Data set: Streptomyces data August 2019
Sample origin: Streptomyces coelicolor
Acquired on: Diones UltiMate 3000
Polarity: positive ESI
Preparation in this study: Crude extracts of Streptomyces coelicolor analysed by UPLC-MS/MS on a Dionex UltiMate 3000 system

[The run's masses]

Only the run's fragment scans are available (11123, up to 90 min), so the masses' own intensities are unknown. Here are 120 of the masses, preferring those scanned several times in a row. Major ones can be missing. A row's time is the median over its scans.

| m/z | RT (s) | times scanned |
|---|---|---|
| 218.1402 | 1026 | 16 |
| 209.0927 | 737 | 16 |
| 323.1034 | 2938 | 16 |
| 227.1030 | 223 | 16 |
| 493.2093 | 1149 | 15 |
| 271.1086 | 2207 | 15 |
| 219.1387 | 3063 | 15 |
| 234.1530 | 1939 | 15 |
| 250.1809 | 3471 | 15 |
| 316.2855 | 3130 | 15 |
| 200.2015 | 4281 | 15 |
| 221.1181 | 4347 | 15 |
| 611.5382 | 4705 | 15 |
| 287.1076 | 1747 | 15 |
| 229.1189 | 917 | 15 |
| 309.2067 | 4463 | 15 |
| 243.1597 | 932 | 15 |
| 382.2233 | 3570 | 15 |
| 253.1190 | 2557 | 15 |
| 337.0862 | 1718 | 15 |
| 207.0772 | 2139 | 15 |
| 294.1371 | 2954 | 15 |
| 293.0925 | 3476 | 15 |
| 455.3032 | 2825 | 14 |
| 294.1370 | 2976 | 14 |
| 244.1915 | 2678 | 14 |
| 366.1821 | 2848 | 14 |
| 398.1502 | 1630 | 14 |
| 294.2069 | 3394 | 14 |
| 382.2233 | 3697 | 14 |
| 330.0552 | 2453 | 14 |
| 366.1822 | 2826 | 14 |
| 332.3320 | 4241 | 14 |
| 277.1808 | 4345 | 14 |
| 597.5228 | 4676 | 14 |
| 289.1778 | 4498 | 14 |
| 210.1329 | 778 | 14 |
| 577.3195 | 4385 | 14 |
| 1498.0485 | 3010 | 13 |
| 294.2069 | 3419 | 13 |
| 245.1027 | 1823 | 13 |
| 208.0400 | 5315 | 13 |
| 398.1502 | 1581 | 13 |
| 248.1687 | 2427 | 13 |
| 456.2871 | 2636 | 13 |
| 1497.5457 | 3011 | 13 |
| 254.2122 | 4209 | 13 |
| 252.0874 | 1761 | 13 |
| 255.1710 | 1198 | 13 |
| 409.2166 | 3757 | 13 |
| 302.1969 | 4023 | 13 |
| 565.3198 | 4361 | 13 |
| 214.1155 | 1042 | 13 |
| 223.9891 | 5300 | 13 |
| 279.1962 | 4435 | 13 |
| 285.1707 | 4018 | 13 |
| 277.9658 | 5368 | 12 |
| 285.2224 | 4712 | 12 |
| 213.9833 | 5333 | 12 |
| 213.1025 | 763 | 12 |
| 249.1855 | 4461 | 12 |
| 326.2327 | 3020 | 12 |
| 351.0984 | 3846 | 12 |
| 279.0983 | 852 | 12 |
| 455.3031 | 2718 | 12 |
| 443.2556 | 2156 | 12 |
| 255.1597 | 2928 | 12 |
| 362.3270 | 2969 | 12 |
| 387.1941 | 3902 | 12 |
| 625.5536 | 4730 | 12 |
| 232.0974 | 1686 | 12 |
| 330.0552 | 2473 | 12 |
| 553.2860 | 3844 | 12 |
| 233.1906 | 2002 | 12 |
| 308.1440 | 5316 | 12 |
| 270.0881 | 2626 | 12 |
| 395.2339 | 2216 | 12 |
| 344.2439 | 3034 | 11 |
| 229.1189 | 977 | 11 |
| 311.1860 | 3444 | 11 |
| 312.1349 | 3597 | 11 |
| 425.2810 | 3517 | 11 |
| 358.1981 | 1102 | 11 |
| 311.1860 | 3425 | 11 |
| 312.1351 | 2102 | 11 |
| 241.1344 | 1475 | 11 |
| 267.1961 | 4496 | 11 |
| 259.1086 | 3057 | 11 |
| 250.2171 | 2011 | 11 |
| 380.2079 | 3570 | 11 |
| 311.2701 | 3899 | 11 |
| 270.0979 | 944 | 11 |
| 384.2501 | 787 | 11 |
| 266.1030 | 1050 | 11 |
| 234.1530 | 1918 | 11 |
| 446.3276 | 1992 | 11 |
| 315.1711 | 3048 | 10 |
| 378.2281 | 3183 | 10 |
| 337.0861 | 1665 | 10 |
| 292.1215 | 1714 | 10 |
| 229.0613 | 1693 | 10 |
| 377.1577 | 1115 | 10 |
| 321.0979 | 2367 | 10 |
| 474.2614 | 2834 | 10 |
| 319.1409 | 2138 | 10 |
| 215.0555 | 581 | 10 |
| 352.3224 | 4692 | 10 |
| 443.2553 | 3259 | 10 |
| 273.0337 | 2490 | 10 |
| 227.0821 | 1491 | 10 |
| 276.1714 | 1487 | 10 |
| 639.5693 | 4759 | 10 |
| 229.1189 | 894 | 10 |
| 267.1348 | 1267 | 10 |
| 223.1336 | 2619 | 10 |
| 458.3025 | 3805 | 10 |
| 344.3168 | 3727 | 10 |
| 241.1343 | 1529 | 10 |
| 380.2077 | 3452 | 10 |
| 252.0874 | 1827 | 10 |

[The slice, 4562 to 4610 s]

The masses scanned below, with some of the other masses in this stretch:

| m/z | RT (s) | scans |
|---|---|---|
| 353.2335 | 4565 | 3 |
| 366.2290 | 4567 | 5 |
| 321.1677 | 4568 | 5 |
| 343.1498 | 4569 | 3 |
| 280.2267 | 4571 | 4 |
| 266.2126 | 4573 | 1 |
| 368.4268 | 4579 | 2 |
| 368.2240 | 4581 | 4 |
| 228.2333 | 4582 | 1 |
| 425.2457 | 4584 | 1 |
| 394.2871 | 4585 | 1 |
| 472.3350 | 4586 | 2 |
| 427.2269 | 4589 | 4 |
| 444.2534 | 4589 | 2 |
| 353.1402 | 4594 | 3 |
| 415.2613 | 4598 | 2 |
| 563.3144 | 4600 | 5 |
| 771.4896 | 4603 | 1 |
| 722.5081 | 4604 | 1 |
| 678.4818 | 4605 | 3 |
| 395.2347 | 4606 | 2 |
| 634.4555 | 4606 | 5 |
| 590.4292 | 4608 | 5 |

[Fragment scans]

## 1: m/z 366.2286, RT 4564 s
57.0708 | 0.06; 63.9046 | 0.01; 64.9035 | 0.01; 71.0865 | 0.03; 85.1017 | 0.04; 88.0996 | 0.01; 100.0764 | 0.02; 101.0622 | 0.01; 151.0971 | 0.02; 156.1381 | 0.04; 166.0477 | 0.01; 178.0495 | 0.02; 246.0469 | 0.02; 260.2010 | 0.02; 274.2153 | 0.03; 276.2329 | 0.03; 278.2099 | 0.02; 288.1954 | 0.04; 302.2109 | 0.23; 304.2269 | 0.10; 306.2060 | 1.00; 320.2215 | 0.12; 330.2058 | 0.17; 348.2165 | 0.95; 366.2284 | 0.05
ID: Likely formula C20H31NO5 ([M+H]+, ion C20H32NO5+).
Peak formulas, by exact mass:
  366.2284 = precursor
  348.2165 = C20H30NO4+ loss of H2O
  330.2058 = C20H28NO3+ loss of 2 H2O
  320.2215 = C19H30NO3+ loss of CH2O2
  306.2060 = C18H28NO3+ loss of C2H4O2
  304.2269 = C19H30NO2+ loss of CH2O3
  302.2109 = C19H28NO2+ loss of CH2O2 + H2O
  288.1954 = C18H26NO2+ loss of C2H6O3
  156.1381 = C9H18NO+
  57.0708 = C4H9+

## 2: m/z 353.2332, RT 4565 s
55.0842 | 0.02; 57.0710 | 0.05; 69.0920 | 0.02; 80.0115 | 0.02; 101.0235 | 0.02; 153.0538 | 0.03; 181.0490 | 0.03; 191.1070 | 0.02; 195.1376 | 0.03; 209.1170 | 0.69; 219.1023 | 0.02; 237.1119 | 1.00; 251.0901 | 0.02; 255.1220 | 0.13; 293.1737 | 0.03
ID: Likely formula C20H32O5 ([M+H]+, ion C20H33O5+).
Peak formulas, by exact mass:
  255.1220 = C13H19O5+ loss of C7H14
  237.1119 = C13H17O4+ loss of C7H16O
  209.1170 = C12H17O3+ loss of C8H16O2

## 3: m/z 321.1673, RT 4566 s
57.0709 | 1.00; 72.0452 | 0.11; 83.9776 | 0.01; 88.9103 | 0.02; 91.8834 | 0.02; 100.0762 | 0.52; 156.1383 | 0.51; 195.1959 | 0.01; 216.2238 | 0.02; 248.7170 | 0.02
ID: Fragments with one fitting formula: 156.1383 C9H18NO+, 100.0762 C5H10NO+.

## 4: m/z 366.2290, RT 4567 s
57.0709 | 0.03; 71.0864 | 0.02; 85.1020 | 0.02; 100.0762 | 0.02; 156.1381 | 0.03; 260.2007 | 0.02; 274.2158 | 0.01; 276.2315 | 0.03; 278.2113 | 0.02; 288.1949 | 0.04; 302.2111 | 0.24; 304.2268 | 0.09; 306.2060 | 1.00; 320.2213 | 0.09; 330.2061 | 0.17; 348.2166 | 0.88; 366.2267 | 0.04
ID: Likely formula C20H31NO5 ([M+H]+, ion C20H32NO5+).
Peak formulas, by exact mass:
  366.2267 = precursor
  348.2166 = C20H30NO4+ loss of H2O
  330.2061 = C20H28NO3+ loss of 2 H2O
  306.2060 = C18H28NO3+ loss of C2H4O2
  304.2268 = C19H30NO2+ loss of CH2O3
  302.2111 = C19H28NO2+ loss of CH2O2 + H2O

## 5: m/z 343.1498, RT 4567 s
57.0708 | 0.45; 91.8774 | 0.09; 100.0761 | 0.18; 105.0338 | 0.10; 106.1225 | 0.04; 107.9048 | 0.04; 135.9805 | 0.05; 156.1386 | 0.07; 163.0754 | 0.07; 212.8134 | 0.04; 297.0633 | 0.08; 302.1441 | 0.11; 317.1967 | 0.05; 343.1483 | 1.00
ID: Fragments with one fitting formula: 156.1386 C9H18NO+, 100.0761 C5H10NO+.

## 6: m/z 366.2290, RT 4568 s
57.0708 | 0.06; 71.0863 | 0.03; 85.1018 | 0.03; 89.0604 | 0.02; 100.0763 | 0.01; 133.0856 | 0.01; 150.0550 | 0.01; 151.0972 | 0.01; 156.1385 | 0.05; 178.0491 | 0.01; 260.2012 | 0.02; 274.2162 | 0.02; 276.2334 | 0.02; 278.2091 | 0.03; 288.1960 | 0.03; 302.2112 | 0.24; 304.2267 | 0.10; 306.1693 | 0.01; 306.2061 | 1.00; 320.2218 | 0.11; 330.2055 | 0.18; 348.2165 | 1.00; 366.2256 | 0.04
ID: Likely formula C20H31NO5 ([M+H]+, ion C20H32NO5+).
Peak formulas, by exact mass:
  366.2256 = precursor
  348.2165 = C20H30NO4+ loss of H2O
  320.2218 = C19H30NO3+ loss of CH2O2
  306.2061 = C18H28NO3+ loss of C2H4O2
  304.2267 = C19H30NO2+ loss of CH2O3
  302.2112 = C19H28NO2+ loss of CH2O2 + H2O
  156.1385 = C9H18NO+
  57.0708 = C4H9+

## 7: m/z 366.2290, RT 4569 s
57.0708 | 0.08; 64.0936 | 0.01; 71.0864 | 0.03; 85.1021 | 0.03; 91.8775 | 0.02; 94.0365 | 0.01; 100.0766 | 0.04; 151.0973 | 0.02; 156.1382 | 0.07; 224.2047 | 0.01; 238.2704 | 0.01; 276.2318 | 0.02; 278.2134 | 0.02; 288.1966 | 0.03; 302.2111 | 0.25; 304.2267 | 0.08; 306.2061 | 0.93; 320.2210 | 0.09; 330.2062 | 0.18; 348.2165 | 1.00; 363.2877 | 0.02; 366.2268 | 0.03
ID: Likely formula C20H31NO5 ([M+H]+, ion C20H32NO5+).
Peak formulas, by exact mass:
  366.2268 = precursor
  348.2165 = C20H30NO4+ loss of H2O
  330.2062 = C20H28NO3+ loss of 2 H2O
  306.2061 = C18H28NO3+ loss of C2H4O2
  304.2267 = C19H30NO2+ loss of CH2O3
  302.2111 = C19H28NO2+ loss of CH2O2 + H2O
  156.1382 = C9H18NO+
  100.0766 = C5H10NO+
  57.0708 = C4H9+

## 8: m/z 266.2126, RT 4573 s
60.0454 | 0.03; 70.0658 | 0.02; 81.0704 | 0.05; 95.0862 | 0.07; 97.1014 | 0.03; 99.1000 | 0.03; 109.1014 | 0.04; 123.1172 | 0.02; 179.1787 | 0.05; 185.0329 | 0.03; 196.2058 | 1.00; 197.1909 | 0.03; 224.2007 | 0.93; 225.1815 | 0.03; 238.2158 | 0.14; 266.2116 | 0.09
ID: The ion is C16H28NO2+.
Peak formulas, by exact mass:
  266.2116 = precursor
  238.2158 = C15H28NO+ loss of CO
  224.2007 = C14H26NO+ loss of C2H2O
  196.2058 = C13H26N+ loss of C3H2O2
  179.1787 = C13H23+ loss of C3H5NO2
  95.0862 = C7H11+ loss of C9H17NO2
  81.0704 = C6H9+ loss of C10H19NO2

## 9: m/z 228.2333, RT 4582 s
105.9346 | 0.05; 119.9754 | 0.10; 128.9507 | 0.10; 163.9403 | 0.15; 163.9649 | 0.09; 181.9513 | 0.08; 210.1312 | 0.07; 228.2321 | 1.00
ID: Reads as inorganic or metal-containing ion.

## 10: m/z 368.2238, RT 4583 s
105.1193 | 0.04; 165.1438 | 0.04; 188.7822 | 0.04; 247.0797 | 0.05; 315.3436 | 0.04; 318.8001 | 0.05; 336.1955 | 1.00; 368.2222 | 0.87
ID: Ranked ion formulas (unconfirmed): C23H30NO3+, score 0.39.

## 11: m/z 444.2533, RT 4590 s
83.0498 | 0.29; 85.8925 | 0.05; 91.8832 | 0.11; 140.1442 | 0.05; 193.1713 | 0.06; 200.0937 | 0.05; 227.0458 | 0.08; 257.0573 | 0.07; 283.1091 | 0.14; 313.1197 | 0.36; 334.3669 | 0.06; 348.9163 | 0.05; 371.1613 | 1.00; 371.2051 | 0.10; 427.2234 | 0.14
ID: Likely formula C22H35O6P ([M+NH4]+, ion C22H39NO6P+).
Ranked candidates for C22H35O6P [M+NH4]+:
  CC1(C)OCC2(CO1)COP(=O)(Oc1ccc(C(C)(C)C)cc1C(C)(C)C)OC2 (in silico) 0.12
  not listed 0.88
Peak formulas, by exact mass:
  371.1613 = C18H28O6P+ loss of C4H11N
  313.1197 = C15H22O5P+ loss of C7H17NO
  283.1091 = C14H20O4P+ loss of C8H19NO2
  257.0573 = C11H14O5P+ loss of C11H25NO
  83.0498 = C5H7O+

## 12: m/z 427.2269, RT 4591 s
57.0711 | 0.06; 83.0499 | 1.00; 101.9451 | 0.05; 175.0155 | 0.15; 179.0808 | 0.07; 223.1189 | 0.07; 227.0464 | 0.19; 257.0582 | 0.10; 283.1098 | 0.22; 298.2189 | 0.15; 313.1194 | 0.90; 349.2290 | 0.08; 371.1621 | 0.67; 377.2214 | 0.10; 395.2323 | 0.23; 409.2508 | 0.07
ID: Appears at about the same time as scan 11, and together they fit one molecule, C22H35O6P, as [M+NH4]+ there and [M+H]+ here. The ion is then C22H36O6P+.
Peak formulas, by exact mass:
  371.1621 = C18H28O6P+ loss of C4H8
  313.1194 = C15H22O5P+ loss of C7H14O
  283.1098 = C14H20O4P+ loss of C8H16O2
  257.0582 = C11H14O5P+ loss of C11H22O
  227.0464 = C10H12O4P+
  175.0155 = C6H8O4P+
  83.0499 = C5H7O+

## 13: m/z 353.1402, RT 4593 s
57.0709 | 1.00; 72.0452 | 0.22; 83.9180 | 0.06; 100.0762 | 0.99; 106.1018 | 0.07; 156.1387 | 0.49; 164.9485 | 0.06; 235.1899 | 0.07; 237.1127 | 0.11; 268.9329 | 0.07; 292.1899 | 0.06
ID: Fragments with one fitting formula: 100.0762 C5H10NO+.

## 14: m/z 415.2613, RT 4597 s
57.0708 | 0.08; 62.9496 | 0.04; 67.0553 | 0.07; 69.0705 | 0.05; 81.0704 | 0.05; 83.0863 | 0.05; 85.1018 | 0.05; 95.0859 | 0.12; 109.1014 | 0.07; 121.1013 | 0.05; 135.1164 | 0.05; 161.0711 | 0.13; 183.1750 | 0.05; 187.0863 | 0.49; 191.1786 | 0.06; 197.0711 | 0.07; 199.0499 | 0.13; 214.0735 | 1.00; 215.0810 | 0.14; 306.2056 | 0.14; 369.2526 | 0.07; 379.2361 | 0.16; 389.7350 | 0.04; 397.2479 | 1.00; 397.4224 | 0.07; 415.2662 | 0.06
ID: Ranked ion formulas (unconfirmed): C24H35N2O4+, score 0.71. If right, neutral C24H34N2O4, [M+H]+. Under C24H35N2O4+: peaks explained: 397.2479 C24H33N2O3+, 215.0810 C12H11N2O2+, 199.0499 C11H7N2O2+, 197.0711 C12H9N2O+, 187.0863 C11H11N2O+, 183.1750 C12H23O+, 161.0711 C9H9N2O+, 135.1164 C10H15+, 121.1013 C9H13+, 109.1014 C8H13+, 95.0859 C7H11+, 85.1018 C6H13+, 83.0863 C6H11+, 81.0704 C6H9+, 69.0705 C5H9+, 57.0708 C4H9+.

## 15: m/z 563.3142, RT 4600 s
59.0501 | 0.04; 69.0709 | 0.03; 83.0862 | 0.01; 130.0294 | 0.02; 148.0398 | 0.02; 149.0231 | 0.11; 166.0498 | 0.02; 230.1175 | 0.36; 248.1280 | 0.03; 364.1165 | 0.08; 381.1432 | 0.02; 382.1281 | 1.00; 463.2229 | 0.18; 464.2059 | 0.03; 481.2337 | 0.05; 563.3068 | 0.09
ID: Fragments with one fitting formula: 149.0231 C8H5O3+. Ranked ion formulas (unconfirmed): C33H43N2O6+, score 0.12.

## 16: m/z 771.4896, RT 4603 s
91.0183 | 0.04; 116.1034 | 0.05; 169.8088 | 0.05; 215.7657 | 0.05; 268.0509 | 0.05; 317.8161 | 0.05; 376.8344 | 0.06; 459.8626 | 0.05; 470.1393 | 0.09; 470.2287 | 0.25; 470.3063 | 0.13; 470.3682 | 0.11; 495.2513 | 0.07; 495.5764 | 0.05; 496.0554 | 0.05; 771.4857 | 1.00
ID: Tentative composition C39H72NaO13+. Another ion of the same compound would help confirm this.

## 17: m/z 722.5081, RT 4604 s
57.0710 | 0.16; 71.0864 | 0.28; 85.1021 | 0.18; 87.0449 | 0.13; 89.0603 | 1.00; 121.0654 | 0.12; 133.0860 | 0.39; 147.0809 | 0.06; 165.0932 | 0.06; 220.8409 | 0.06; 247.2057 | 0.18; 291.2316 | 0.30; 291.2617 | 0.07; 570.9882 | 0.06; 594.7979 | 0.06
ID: [M+NH4]+ of C37H68O12; a weak lead is CCCCCCCCCc1ccc(OCCOCCOCCOCCOCCOCCOCCOCCOCCOCCOCCO)cc1 or something close to it. Likely class: Phenol ethers.
Ranked candidates for C37H68O12 [M+NH4]+:
  CCCCCCCCCc1ccc(OCCOCCOCCOCCOCCOCCOCCOCCOCCOCCOCCO)cc1 0.37
  CCCCCCC(C)(C)c1ccc(OCCOCCOCCOCCOCCOCCOCCOCCOCCOCCOCCO)cc1 0.11
  CCC(C)CCC(CC)c1ccc(OCCOCCOCCOCCOCCOCCOCCOCCOCCOCCOCCO)cc1 0.06
  not listed 0.46
Peak formulas, by exact mass:
  291.2316 = C19H31O2+
  247.2057 = C17H27O+
  147.0809 = C10H11O+
  133.0860 = C6H13O3+
  121.0654 = C8H9O+
  89.0603 = C4H9O2+
  87.0449 = C4H7O2+
  85.1021 = C6H13+
  71.0864 = C5H11+

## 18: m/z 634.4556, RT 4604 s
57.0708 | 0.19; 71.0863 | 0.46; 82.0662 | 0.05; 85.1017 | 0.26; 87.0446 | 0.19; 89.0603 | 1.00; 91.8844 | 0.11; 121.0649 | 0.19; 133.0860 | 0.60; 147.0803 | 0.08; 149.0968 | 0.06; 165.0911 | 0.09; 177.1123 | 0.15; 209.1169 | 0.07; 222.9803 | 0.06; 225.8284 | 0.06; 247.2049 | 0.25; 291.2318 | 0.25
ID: [M+NH4]+ of Nonoxynol-9 (C33H60O10); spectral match. CCCCCCCCCc1ccc(OCCOCCOCCOCCOCCOCCOCCOCCOCCO)cc1. Compound class: Benzenoids > Phenol ethers.
Peak formulas, by exact mass:
  291.2318 = C19H31O2+ from *CCOCCOc1ccc(CCCCCCCCC)cc1
  209.1169 = C12H17O3+
  177.1123 = C8H17O4+ from *CCOCCOCCOCCO
  165.0911 = C10H13O2+
  149.0968 = C10H13O+
  147.0803 = C10H11O+
  133.0860 = C6H13O3+ from *CCOCCOCCO
  121.0649 = C8H9O+
  89.0603 = C4H9O2+ from *CCOCCO
  87.0446 = C4H7O2+
  85.1017 = C6H13+ from *CCCCCC
  71.0863 = C5H11+ from *CCCCC
  57.0708 = C4H9+ from *CCCC

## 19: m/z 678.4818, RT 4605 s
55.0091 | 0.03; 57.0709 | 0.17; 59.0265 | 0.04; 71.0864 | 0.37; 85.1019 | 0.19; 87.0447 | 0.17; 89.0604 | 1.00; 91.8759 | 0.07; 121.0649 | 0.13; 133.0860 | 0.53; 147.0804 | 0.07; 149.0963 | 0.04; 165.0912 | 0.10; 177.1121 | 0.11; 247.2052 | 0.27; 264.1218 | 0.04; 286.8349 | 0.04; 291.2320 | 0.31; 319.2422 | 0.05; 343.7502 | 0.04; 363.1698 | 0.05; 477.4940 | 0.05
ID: Likely formula C35H64O11 ([M+NH4]+, ion C35H68NO11+). Likely class: Phenol ethers.
Ranked candidates for C35H64O11 [M+NH4]+:
  CCCCCCCCCc1ccc(OCCOCCOCCOCCOCCOCCOCCOCCOCCOCCO)cc1 0.29
  CCCCCCC(C)(C)c1ccc(OCCOCCOCCOCCOCCOCCOCCOCCOCCOCCO)cc1 0.14
  CC(C)C(C)CC(C)(C)c1ccc(OCCOCCOCCOCCOCCOCCOCCOCCOCCOCCO)cc1 0.06
  CC(C)CCCCCCc1ccc(OCCOCCOCCOCCOCCOCCOCCOCCOCCOCCO)cc1 0.03
  not listed 0.48
Peak formulas, by exact mass:
  319.2422 = C24H31+
  291.2320 = C19H31O2+
  247.2052 = C17H27O+
  177.1121 = C8H17O4+
  165.0912 = C10H13O2+
  149.0963 = C10H13O+
  147.0804 = C10H11O+
  133.0860 = C6H13O3+
  121.0649 = C8H9O+
  89.0604 = C4H9O2+
  87.0447 = C4H7O2+
  85.1019 = C6H13+
  71.0864 = C5H11+
  57.0709 = C4H9+

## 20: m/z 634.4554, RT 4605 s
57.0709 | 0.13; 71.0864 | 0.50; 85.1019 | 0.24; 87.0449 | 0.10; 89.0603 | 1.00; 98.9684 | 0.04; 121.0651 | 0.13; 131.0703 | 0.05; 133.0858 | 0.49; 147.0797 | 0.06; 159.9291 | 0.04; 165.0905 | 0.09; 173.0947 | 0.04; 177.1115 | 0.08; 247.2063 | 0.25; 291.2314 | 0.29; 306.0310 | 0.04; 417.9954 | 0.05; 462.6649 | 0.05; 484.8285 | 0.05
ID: Nonoxynol-9, C33H60O10, [M+NH4]+, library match (level 2). SMILES CCCCCCCCCc1ccc(OCCOCCOCCOCCOCCOCCOCCOCCOCCO)cc1 Stereochemistry is not determined. (Benzenoids > Phenol ethers).
Peak formulas, by exact mass:
  291.2314 = C19H31O2+ from *CCOCCOc1ccc(CCCCCCCCC)cc1
  247.2063 = C17H27O+ from *CCOc1ccc(CCCCCCCCC)cc1
  177.1115 = C8H17O4+ from *CCOCCOCCOCCO
  165.0905 = C10H13O2+
  147.0797 = C10H11O+
  133.0858 = C6H13O3+ from *CCOCCOCCO
  131.0703 = C6H11O3+
  121.0651 = C8H9O+
  89.0603 = C4H9O2+ from *CCOCCO
  87.0449 = C4H7O2+
  85.1019 = C6H13+ from *CCCCCC
  71.0864 = C5H11+ from *CCCCC
  57.0709 = C4H9+ from *CCCC

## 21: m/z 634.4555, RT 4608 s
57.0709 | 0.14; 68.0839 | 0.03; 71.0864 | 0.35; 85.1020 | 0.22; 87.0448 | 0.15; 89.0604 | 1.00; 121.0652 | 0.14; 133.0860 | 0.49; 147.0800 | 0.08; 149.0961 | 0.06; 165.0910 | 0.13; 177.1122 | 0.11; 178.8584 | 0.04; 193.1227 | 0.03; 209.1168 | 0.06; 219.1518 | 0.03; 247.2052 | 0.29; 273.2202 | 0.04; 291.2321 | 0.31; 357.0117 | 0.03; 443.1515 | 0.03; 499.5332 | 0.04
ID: [M+NH4]+ of Nonoxynol-9 (C33H60O10); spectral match. CCCCCCCCCc1ccc(OCCOCCOCCOCCOCCOCCOCCOCCOCCO)cc1. Class: Benzenoids / Phenol ethers.
Peak formulas, by exact mass:
  291.2321 = C19H31O2+ from *CCOCCOc1ccc(CCCCCCCCC)cc1
  247.2052 = C17H27O+ from *CCOc1ccc(CCCCCCCCC)cc1
  209.1168 = C12H17O3+
  193.1227 = C12H17O2+
  177.1122 = C8H17O4+ from *CCOCCOCCOCCO
  165.0910 = C10H13O2+
  149.0961 = C10H13O+
  147.0800 = C10H11O+
  133.0860 = C6H13O3+ from *CCOCCOCCO
  121.0652 = C8H9O+
  89.0604 = C4H9O2+ from *CCOCCO
  87.0448 = C4H7O2+
  85.1020 = C6H13+ from *CCCCCC
  71.0864 = C5H11+ from *CCCCC
  57.0709 = C4H9+ from *CCCC

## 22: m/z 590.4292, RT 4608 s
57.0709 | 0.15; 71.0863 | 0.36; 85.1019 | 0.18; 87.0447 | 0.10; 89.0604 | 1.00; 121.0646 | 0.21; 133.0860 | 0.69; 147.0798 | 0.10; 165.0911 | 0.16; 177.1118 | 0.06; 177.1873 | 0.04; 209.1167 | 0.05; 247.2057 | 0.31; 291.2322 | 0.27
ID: Likely formula C31H56O9 ([M+NH4]+, ion C31H60NO9+). Likely class: Phenol ethers.
Ranked candidates for C31H56O9 [M+NH4]+:
  CCCCCCCCCc1ccc(OCCOCCOCCOCCOCCOCCOCCOCCO)cc1 0.42
  CCCCCCC(C)(C)c1ccc(OCCOCCOCCOCCOCCOCCOCCOCCO)cc1 0.07
  CCC(C)CCC(CC)c1ccc(OCCOCCOCCOCCOCCOCCOCCOCCO)cc1 0.03
  not listed 0.48
Peak formulas, by exact mass:
  291.2322 = C19H31O2+
  247.2057 = C17H27O+
  209.1167 = C12H17O3+
  165.0911 = C10H13O2+
  147.0798 = C10H11O+
  121.0646 = C8H9O+
  87.0447 = C4H7O2+
  85.1019 = C6H13+
  71.0863 = C5H11+
  57.0709 = C4H9+

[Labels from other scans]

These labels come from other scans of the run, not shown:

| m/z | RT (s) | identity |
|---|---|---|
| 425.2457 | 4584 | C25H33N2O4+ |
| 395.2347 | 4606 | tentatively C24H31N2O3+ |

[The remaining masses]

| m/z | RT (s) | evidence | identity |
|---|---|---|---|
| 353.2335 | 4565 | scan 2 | probably C20H32O5 [M+H]+ |
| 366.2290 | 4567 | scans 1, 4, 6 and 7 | probably C20H31NO5 [M+H]+ |
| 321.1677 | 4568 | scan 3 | unknown |
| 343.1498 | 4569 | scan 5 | unknown |
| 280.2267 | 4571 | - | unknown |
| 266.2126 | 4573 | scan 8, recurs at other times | C16H28NO2+ (perhaps background, or a peak's tail) |
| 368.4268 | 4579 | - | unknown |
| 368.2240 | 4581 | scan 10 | unknown |
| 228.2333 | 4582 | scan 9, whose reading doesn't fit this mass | unknown |
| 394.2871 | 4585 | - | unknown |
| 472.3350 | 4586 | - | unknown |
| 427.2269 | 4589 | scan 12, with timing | probably [M+H]+ of the molecule that gives 444.2534 (C22H35O6P) |
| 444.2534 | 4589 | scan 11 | probably C22H35O6P [M+NH4]+ |
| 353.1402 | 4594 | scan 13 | unknown |
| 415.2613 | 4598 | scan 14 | unknown |
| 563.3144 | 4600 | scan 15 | unknown |
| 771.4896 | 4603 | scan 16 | tentatively C39H72NaO13+ |
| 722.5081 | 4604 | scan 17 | tentatively CCCCCCCCCc1ccc(OCCOCCOCCOCCOCCOCCOCCOCCOCCOCCOCCO)cc1 or an isomer, C37H68O12 [M+NH4]+, usually a lab contaminant |
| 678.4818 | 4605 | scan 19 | probably C35H64O11 [M+NH4]+ |
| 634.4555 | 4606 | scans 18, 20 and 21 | putatively Nonoxynol-9, C33H60O10 [M+NH4]+, usually a lab contaminant |
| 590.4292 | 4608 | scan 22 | probably C31H56O9 [M+NH4]+ |

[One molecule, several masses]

- At 4589 s, 2 masses probably come from one molecule, C22H35O6P: 444.2534 [M+NH4]+ and 427.2269 [M+H]+.